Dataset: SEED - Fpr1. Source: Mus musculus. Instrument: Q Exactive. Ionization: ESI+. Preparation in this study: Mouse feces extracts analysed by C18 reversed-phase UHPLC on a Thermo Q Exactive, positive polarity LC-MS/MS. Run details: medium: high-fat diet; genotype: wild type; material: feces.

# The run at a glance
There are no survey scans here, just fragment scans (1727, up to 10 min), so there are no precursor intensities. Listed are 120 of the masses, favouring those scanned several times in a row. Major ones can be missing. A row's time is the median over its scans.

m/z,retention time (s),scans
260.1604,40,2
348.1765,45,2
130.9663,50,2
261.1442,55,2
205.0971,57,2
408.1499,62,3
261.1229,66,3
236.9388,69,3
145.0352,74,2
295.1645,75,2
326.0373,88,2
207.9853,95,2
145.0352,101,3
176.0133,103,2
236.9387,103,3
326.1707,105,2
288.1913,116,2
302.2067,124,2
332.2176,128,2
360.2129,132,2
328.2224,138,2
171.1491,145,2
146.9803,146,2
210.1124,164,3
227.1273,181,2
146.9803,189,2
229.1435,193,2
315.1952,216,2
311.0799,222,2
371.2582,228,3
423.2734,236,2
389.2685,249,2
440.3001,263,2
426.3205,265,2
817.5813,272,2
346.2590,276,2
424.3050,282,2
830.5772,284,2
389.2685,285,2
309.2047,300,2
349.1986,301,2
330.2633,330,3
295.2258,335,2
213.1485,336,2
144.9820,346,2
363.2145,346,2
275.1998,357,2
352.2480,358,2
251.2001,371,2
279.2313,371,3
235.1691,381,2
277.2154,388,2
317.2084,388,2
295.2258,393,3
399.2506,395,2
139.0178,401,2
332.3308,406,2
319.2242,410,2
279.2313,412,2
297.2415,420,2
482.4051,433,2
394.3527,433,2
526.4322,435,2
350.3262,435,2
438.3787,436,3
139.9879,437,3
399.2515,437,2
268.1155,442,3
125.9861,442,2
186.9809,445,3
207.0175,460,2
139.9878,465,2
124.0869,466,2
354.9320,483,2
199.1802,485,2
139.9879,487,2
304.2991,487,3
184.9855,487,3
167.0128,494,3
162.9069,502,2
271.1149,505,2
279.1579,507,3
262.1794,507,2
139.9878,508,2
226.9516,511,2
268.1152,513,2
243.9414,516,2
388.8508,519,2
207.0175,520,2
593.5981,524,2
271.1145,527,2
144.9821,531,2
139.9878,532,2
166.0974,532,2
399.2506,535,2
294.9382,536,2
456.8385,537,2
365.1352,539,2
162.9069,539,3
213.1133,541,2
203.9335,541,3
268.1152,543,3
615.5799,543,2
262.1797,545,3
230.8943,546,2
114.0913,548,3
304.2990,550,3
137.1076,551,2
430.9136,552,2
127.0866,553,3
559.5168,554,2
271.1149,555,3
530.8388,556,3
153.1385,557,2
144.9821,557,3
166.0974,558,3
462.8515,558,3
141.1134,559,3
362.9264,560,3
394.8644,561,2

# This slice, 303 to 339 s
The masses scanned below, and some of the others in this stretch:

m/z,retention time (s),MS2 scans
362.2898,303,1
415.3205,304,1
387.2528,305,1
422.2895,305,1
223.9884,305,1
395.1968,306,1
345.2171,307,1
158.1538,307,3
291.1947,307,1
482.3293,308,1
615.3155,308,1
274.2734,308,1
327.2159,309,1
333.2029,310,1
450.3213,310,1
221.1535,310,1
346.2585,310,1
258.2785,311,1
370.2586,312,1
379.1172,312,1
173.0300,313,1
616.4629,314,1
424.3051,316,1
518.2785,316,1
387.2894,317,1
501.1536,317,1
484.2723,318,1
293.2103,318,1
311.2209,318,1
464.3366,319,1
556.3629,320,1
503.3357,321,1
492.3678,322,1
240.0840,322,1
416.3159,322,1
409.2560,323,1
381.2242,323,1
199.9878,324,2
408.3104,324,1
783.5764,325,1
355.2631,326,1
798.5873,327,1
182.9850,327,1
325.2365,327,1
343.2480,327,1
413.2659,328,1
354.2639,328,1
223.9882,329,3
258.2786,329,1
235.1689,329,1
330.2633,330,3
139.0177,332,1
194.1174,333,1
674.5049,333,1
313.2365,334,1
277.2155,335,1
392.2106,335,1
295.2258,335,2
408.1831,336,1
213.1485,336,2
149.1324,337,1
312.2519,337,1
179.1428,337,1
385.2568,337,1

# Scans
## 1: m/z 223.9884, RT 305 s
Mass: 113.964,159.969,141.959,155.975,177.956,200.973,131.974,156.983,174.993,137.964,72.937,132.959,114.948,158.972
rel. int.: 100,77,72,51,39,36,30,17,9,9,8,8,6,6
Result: Reads as inorganic or metal-containing ion. Estimated probability 0.80.

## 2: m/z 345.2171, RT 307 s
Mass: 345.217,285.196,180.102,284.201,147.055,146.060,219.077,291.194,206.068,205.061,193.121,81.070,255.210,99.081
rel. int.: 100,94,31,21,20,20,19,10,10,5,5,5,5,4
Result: Candidate ion formulas, none certain: C20H29N2O3+ 0.73. Top candidate: [M+H]+ of C20H28N2O3. Under C20H29N2O3+: assigned product ions: 291.194 C18H27O3+, 285.196 C18H25N2O+, 284.201 C19H26NO+, 255.210 C19H27+, 219.077 C11H11N2O3+, 205.061 C10H9N2O3+, 193.121 C12H17O2+, 180.102 C10H14NO2+, 147.055 C8H7N2O+, 146.060 C9H8NO+, 99.081 C6H11O+, 81.070 C6H9+. Losses from the precursor: C2H4O2 to 285.196.

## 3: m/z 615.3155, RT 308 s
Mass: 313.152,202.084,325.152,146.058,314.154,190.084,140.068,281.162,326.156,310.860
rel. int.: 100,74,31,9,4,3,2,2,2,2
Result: [M+Na]+ of C33H44N4O6, probably Urobilinogen, CCC1=C(C)C(Cc2[nH]c(Cc3[nH]c(CC4NC(=O)C(C)=C4CC)c(C)c3CCC(=O)O)c(CCC(=O)O)c2C)NC1=O. Estimated probability 0.74. Class: Tetrapyrroles and derivatives.
Possible structures for C33H44N4O6 [M+Na]+ (probability): Urobilinogen, CCC1=C(C)C(Cc2[nH]c(Cc3[nH]c(CC4NC(=O)C(C)=C4CC)c(C)c3CCC(=O)O)c(CCC(=O)O)c2C)NC1=O, p=0.74; CCC1=C(C)C(Cc2[nH]c(Cc3[nH]c(CC4NC(=O)C(CC)=C4C)c(C)c3CCC(=O)O)c(CCC(=O)O)c2C)NC1=O, p=0.08; none of these, p=0.18
Annotated peaks: 325.152 = C17H22N2NaO3+; 202.084 = C10H13NNaO2+; 146.058 = C7H9NNaO+

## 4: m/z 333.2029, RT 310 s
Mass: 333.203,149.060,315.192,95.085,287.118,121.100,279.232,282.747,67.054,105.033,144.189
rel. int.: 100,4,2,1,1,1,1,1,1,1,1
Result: Best ion formula, uncertain: C18H30NaO4+. Estimated probability 0.72.
Annotated peaks: 333.203 = C18H30NaO4+ (precursor); 149.060 = C9H9O2+; 121.100 = C9H13+; 105.033 = C7H5O+; 95.085 = C7H11+; 67.054 = C5H7+

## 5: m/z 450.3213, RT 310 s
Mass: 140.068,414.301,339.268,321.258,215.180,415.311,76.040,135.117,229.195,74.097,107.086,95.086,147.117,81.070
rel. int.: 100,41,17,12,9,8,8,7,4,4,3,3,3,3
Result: Ion formula C26H44NO5+; adduct and structure open. Much of the strong signal is not assigned to this ion.

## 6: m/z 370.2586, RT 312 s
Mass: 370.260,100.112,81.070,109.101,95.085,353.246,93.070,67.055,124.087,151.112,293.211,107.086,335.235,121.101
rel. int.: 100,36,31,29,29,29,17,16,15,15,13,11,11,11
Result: Best ion formula, uncertain: C20H36NO5+. Estimated probability 0.84.
Annotated peaks: 370.260 = C20H36NO5+ (precursor); 293.211 = C18H29O3+; 151.112 = C10H15O+; 121.101 = C9H13+; 109.101 = C8H13+; 107.086 = C8H11+; 100.112 = C6H14N+; 95.085 = C7H11+; 93.070 = C7H9+; 81.070 = C6H9+; 67.055 = C5H7+

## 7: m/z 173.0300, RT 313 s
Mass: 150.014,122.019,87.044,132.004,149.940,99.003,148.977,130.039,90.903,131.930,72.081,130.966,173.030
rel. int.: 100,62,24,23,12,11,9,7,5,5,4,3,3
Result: Unknown.

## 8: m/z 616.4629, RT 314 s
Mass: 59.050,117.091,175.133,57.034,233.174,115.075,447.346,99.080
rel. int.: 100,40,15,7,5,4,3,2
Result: [M+NH4]+ of C30H62O11, probably PPG (10), CC(O)COC(C)COC(C)COC(C)COC(C)COC(C)COC(C)COC(C)COC(C)COC(C)CO. Estimated probability 0.81. Class: Organooxygen compounds.
Possible structures for C30H62O11 [M+NH4]+ (probability): PPG (10), CC(O)COC(C)COC(C)COC(C)COC(C)COC(C)COC(C)COC(C)COC(C)COC(C)CO, p=0.81; CC(O)COC(C)COC(C)COC(C)COC(C)COCC(C)OCC(C)OCC(C)OCC(C)OCC(C)O, p=0.06; none of these, p=0.13
Annotated peaks: 233.174 = C12H25O4+; 175.133 = C9H19O3+; 117.091 = C6H13O2+; 115.075 = C6H11O2+; 59.050 = C3H7O+; 57.034 = C3H5O+

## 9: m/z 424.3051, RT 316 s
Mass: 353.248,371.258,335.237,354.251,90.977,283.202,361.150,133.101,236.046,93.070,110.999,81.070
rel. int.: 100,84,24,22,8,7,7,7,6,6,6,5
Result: Likely formula C24H38O5 ([M+NH4]+, ion C24H42NO5+). Estimated probability 0.96. Class: Steroids and steroid derivatives.
Annotated peaks: 371.258 = C24H35O3+; 353.248 = C24H33O2+; 335.237 = C24H31O+; 133.101 = C10H13+; 93.070 = C7H9+; 81.070 = C6H9+

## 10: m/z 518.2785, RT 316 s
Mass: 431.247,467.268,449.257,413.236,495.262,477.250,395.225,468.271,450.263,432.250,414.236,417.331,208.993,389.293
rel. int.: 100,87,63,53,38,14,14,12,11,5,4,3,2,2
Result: Candidate ion formulas, none certain: C25H44NO8S+ 0.19.

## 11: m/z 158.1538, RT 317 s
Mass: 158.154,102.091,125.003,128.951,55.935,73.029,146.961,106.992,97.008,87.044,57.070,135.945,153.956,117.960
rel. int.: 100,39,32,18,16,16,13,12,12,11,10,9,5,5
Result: Likely formula C9H19NO ([M+H]+, ion C9H20NO+).

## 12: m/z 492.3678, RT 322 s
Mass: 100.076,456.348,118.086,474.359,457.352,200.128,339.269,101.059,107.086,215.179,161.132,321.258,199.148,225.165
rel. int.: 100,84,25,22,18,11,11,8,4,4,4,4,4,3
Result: Likely Val-DCA, CC(C)C(NC(=O)CCC(C)C1CCC2C3CCC4CC(O)CCC4(C)C3CC(O)C12C)C(=O)O or a close isomer (C29H49NO5, [M+H]+). Estimated probability 0.72. Class: Steroids and steroid derivatives.
Annotated peaks: 474.359 = C29H48NO4+; 456.348 = C29H46NO3+; 215.179 = C16H23+; 200.128 = C10H18NO3+; 161.132 = C12H17+; 118.086 = C5H12NO2+; 107.086 = C8H11+; 101.059 = C5H9O2+; 100.076 = C5H10NO+

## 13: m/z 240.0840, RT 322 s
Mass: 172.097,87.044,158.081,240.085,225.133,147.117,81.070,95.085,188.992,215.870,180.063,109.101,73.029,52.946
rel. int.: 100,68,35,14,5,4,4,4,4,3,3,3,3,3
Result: Best ion formula, uncertain: C9H15NNaO5+. Another ion of the same compound would help confirm this. Estimated probability 0.86.
Annotated peaks: 240.085 = C9H15NNaO5+ (precursor); 172.097 = C8H14NO3+; 158.081 = C7H12NO3+; 87.044 = C4H7O2+

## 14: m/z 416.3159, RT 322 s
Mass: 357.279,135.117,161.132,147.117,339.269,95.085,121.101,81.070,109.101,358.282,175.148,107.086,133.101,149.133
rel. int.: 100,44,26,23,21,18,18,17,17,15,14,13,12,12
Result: Best ion formula, uncertain: C26H42NO3+. Estimated probability 0.87. Class: Steroids and steroid derivatives. A better scan would help confirm this.
Annotated peaks: 357.279 = C24H37O2+; 339.269 = C24H35O+; 175.148 = C13H19+; 161.132 = C12H17+; 149.133 = C11H17+; 147.117 = C11H15+; 135.117 = C10H15+; 133.101 = C10H13+; 121.101 = C9H13+; 109.101 = C8H13+; 107.086 = C8H11+; 95.085 = C7H11+; 81.070 = C6H9+

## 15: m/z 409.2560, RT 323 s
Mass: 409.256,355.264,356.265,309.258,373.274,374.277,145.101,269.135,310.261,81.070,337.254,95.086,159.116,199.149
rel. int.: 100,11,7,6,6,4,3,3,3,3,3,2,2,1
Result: Ion formula C21H38NaO6+; adduct and structure open. Another ion of the same compound would help confirm this.

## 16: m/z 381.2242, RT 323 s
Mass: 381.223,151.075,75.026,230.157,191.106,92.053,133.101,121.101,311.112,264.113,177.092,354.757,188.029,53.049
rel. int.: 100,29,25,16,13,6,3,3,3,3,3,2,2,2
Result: Best ion formula, uncertain: C19H34NaO6+. Another ion of the same compound would help confirm this. Estimated probability 0.77.
Annotated peaks: 381.223 = C19H34NaO6+ (precursor); 191.106 = C12H15O2+; 177.092 = C11H13O2+; 151.075 = C9H11O2+; 133.101 = C10H13+; 121.101 = C9H13+

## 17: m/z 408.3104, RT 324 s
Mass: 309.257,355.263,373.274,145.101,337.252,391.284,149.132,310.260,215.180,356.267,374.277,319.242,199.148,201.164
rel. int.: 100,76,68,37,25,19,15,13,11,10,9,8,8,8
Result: [M+NH4]+ of C24H38O4. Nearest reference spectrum 12-Ketolithocholic acid, CC(CCC(=O)O)C1CCC2C3CCC4CC(O)CCC4(C)C3CC(=O)C12C; the fit is partial, so an isomer is as likely. Belongs to Steroids and steroid derivatives.
Annotated peaks: 391.284 = C24H39O4+; 373.274 = C24H37O3+; 355.263 = C24H35O2+; 337.252 = C24H33O+; 309.257 = C23H33+; 215.180 = C16H23+; 201.164 = C15H21+; 199.148 = C15H19+; 149.132 = C11H17+; 145.101 = C11H13+

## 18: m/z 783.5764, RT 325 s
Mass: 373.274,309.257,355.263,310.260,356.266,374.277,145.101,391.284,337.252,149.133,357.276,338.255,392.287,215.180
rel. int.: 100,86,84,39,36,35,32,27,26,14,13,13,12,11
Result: Best ion formula, uncertain: C48H79O8+. The call may need more than this one scan. Estimated probability 0.66.
Annotated peaks: 391.284 = C24H39O4+; 373.274 = C24H37O3+; 355.263 = C24H35O2+; 337.252 = C24H33O+; 309.257 = C23H33+; 215.180 = C16H23+; 149.133 = C11H17+; 145.101 = C11H13+

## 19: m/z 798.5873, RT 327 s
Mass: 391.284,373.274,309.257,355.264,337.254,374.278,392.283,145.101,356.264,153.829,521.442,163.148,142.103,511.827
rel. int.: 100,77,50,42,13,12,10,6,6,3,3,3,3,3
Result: Elutes with scan 17, and together they fit one molecule, C24H38O4, as [M+NH4]+ there and [2M+NH4]+ here. Likely 12-Ketolithocholic acid, CC(CCC(=O)O)C1CCC2C3CCC4CC(O)CCC4(C)C3CC(=O)C12C or a close isomer (C24H38O4, [2M+NH4]+). Estimated probability 0.75. Class: Steroids and steroid derivatives. Another ion of the same compound would help confirm this.
Annotated peaks: 391.284 = C24H39O4+; 373.274 = C24H37O3+; 355.264 = C24H35O2+; 337.254 = C24H33O+; 309.257 = C23H33+; 145.101 = C11H13+

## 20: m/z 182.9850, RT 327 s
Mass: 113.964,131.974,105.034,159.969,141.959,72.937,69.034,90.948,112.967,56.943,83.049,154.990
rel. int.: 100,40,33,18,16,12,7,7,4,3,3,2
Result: Reads as inorganic or metal-containing ion. Estimated probability 0.80.

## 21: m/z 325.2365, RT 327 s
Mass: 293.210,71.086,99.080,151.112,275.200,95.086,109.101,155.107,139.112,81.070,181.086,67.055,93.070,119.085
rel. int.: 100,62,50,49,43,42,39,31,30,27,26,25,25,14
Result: Tentatively the lipid FA 18:3;O2 methyl ester (C19H32O4, [M+H]+). Estimated probability 0.51.
Annotated peaks: 293.210 = C18H29O3+; 275.200 = C18H27O2+; 181.086 = C10H13O3+; 155.107 = C9H15O2+; 151.112 = C10H15O+; 139.112 = C9H15O+; 119.085 = C9H11+; 109.101 = C8H13+; 99.080 = C6H11O+; 95.086 = C7H11+; 93.070 = C7H9+; 81.070 = C6H9+; 71.086 = C5H11+; 67.055 = C5H7+

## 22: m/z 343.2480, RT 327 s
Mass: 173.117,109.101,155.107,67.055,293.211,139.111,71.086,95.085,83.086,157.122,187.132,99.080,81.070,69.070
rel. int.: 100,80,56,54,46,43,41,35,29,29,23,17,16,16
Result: Likely formula C19H34O5 ([M+H]+, ion C19H35O5+). Estimated probability 0.84.
Annotated peaks: 293.211 = C18H29O3+; 173.117 = C9H17O3+; 157.122 = C9H17O2+; 155.107 = C9H15O2+; 139.111 = C9H15O+; 109.101 = C8H13+; 99.080 = C6H11O+; 95.085 = C7H11+; 83.086 = C6H11+; 81.070 = C6H9+; 71.086 = C5H11+; 69.070 = C5H9+; 67.055 = C5H7+

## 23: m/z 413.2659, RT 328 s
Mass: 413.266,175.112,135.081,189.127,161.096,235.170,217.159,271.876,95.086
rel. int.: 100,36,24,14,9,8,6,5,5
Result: Elutes with scan 17, and together they fit one molecule, C24H38O4, as [M+NH4]+ there and [M+Na]+ here. Without that clue: Tentatively 3a,7k-chenodeoxy-cholic-acid, CC(CCC(=O)O)C1CCC2C3C(=O)CC4CC(O)CCC4(C)C3CCC12C or a related isomer (C24H38O4, [M+Na]+). Estimated probability 0.60.
Annotated peaks: 413.266 = C24H38NaO4+ (precursor); 235.170 = C15H23O2+; 217.159 = C15H21O+; 189.127 = C13H17O+; 175.112 = C12H15O+; 161.096 = C11H13O+; 135.081 = C9H11O+; 95.086 = C7H11+

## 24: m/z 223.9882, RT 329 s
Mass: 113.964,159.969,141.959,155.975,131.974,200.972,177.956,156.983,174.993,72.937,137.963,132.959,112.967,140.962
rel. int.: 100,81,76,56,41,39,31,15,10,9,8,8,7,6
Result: Reads as inorganic or metal-containing ion. Estimated probability 0.80.

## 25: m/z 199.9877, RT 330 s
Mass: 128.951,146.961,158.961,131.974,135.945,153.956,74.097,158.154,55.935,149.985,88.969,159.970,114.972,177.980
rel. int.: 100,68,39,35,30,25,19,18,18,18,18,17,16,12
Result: Reads as inorganic or metal-containing ion. Estimated probability 0.80.

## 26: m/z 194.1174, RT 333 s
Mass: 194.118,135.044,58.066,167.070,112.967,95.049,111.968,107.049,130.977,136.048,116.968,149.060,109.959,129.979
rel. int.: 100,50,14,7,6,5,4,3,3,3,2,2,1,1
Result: [M]+ of C11H16NO2; best candidate, uncertain: (4-carboxyphenyl)methyl-trimethylazanium, C[N+](C)(C)Cc1ccc(C(=O)O)cc1. Estimated probability 0.55.
Possible structures for C11H16NO2 [M]+ (probability): (4-carboxyphenyl)methyl-trimethylazanium, C[N+](C)(C)Cc1ccc(C(=O)O)cc1, p=0.55; (3-carboxyphenyl)methyl-trimethylazanium, C[N+](C)(C)Cc1cccc(C(=O)O)c1, p=0.06; none of these, p=0.39
Annotated peaks: 194.118 = C11H16NO2+ (precursor); 149.060 = C9H9O2+; 135.044 = C8H7O2+; 107.049 = C7H7O+; 95.049 = C6H7O+; 58.066 = C3H8N+

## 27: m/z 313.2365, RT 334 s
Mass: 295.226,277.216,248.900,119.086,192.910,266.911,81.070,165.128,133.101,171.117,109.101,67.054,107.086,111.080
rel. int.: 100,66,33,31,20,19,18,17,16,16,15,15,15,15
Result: Likely formula C18H32O4 ([M+H]+, ion C18H33O4+). Estimated probability 0.72.
Annotated peaks: 295.226 = C18H31O3+; 277.216 = C18H29O2+; 171.117 = C13H15+; 165.128 = C11H17O+; 133.101 = C10H13+; 119.086 = C9H11+; 111.080 = C7H11O+; 109.101 = C8H13+; 107.086 = C8H11+; 81.070 = C6H9+; 67.054 = C5H7+

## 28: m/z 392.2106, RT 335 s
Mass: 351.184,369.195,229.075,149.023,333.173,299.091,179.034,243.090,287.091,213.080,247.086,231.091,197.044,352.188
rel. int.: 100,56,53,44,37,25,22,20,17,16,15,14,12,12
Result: Unassigned.

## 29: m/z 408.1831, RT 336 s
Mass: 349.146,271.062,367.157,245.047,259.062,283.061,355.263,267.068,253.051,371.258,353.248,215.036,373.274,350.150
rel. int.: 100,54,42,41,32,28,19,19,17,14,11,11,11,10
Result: No annotation.

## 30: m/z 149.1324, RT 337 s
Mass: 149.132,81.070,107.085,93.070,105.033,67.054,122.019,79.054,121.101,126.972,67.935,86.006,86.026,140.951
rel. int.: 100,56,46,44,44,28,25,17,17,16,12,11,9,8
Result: Ion formula C11H17+; adduct and structure open. A better scan would help confirm this. Estimated probability 0.98.
Annotated peaks: 149.132 = C11H17+ (precursor); 121.101 = C9H13+; 107.085 = C8H11+; 93.070 = C7H9+; 81.070 = C6H9+; 79.054 = C6H7+; 67.054 = C5H7+

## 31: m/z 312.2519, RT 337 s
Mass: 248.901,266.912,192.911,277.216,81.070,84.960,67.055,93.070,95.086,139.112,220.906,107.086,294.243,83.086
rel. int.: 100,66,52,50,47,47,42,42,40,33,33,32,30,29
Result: Best ion formula, uncertain: C18H34NO3+. Estimated probability 0.71.
Annotated peaks: 294.243 = C18H32NO2+; 277.216 = C18H29O2+; 139.112 = C9H15O+; 107.086 = C8H11+; 95.086 = C7H11+; 93.070 = C7H9+; 83.086 = C6H11+; 81.070 = C6H9+; 67.055 = C5H7+

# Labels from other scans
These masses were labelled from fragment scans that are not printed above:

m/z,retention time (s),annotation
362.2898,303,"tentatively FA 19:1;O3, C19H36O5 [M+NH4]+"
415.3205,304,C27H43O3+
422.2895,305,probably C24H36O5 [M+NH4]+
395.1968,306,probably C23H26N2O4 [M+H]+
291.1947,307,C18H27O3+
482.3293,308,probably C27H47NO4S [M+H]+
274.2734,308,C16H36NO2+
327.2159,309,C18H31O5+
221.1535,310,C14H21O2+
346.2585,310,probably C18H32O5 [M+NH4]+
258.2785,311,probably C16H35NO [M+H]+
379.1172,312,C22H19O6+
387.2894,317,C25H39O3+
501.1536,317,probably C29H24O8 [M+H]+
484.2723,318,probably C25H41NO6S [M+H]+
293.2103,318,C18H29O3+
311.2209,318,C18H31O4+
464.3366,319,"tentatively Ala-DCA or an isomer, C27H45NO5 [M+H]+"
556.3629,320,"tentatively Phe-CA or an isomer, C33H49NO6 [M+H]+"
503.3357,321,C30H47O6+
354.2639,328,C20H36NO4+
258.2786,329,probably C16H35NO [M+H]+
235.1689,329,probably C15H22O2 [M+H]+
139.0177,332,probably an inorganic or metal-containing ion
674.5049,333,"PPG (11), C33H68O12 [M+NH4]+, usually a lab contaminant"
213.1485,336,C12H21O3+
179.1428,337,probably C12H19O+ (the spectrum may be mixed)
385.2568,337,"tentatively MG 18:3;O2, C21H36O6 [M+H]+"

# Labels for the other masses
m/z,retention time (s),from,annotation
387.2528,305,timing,probably [M+H-H2O]+ of the molecule that gives 422.2895 (C24H36O5)
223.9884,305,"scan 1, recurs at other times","probably an inorganic or metal-containing ion (perhaps background, or a peak's tail)"
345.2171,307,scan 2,unlabelled
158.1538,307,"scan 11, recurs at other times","probably C9H19NO [M+H]+ (perhaps background, or a peak's tail)"
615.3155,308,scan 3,"likely Urobilinogen, C33H44N4O6 [M+Na]+"
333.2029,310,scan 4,tentatively C18H30NaO4+
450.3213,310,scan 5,probably C26H44NO5+ (the spectrum may be mixed)
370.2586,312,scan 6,tentatively C20H36NO5+
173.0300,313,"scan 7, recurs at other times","unlabelled (perhaps background, or a peak's tail)"
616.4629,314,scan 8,"likely PPG (10), C30H62O11 [M+NH4]+, usually a lab contaminant"
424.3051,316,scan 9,probably C24H38O5 [M+NH4]+
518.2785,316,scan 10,unlabelled
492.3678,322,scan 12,"likely Val-DCA or an isomer, C29H49NO5 [M+H]+"
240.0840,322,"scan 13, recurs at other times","tentatively C9H15NNaO5+ (perhaps background, or a peak's tail)"
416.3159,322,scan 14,tentatively C26H42NO3+
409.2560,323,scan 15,probably C21H38NaO6+
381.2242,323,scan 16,tentatively C19H34NaO6+
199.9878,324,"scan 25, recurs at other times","probably an inorganic or metal-containing ion (perhaps background, or a peak's tail)"
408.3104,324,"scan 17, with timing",probably [M+NH4]+ of the molecule that gives 798.5873 (likely 12-Ketolithocholic acid or an isomer)
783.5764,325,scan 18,tentatively C48H79O8+
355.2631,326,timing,probably [M+H-2H2O]+ of the molecule that gives 798.5873 (likely 12-Ketolithocholic acid or an isomer)
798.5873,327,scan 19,"likely 12-Ketolithocholic acid or an isomer, C24H38O4 [2M+NH4]+"
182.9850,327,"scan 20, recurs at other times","probably an inorganic or metal-containing ion (perhaps background, or a peak's tail)"
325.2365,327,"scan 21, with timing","tentatively FA 18:3;O2 methyl ester, C19H32O4 [M+H]+, though it may just be [M+H-H2O]+ of the molecule that gives 343.2480 (C19H34O5)"
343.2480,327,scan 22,probably C19H34O5 [M+H]+
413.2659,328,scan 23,"tentatively 3a,7k-chenodeoxy-cholic-acid or an isomer, C24H38O4 [M+Na]+"
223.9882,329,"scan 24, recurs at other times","probably an inorganic or metal-containing ion (perhaps background, or a peak's tail)"
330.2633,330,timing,probably [M+NH4]+ of the molecule that gives 313.2365 (C18H32O4)
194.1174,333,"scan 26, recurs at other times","tentatively (4-carboxyphenyl)methyl-trimethylazanium, C11H16NO2 [M]+, usually a lab contaminant (perhaps background, or a peak's tail)"
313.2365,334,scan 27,probably C18H32O4 [M+H]+
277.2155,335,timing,probably [M+H-2H2O]+ of the molecule that gives 313.2365 (C18H32O4)
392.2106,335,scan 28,unlabelled
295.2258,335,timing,probably [M+H-H2O]+ of the molecule that gives 313.2365 (C18H32O4)
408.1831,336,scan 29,unlabelled
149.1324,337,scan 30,probably C11H17+
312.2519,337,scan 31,tentatively C18H34NO3+

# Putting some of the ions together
- At 305 s, 2 masses probably come from one molecule, C24H36O5: 422.2895 [M+NH4]+ and 387.2528 [M+H-H2O]+.
- At 327 s, 3 masses probably come from one molecule, likely 12-Ketolithocholic acid or an isomer (C24H38O4): 798.5873 [2M+NH4]+, 408.3104 [M+NH4]+ and 355.2631 [M+H-2H2O]+.
- At 334 s, 4 masses probably come from one molecule, C18H32O4: 313.2365 [M+H]+, 330.2633 [M+NH4]+, 295.2258 [M+H-H2O]+ and 277.2155 [M+H-2H2O]+.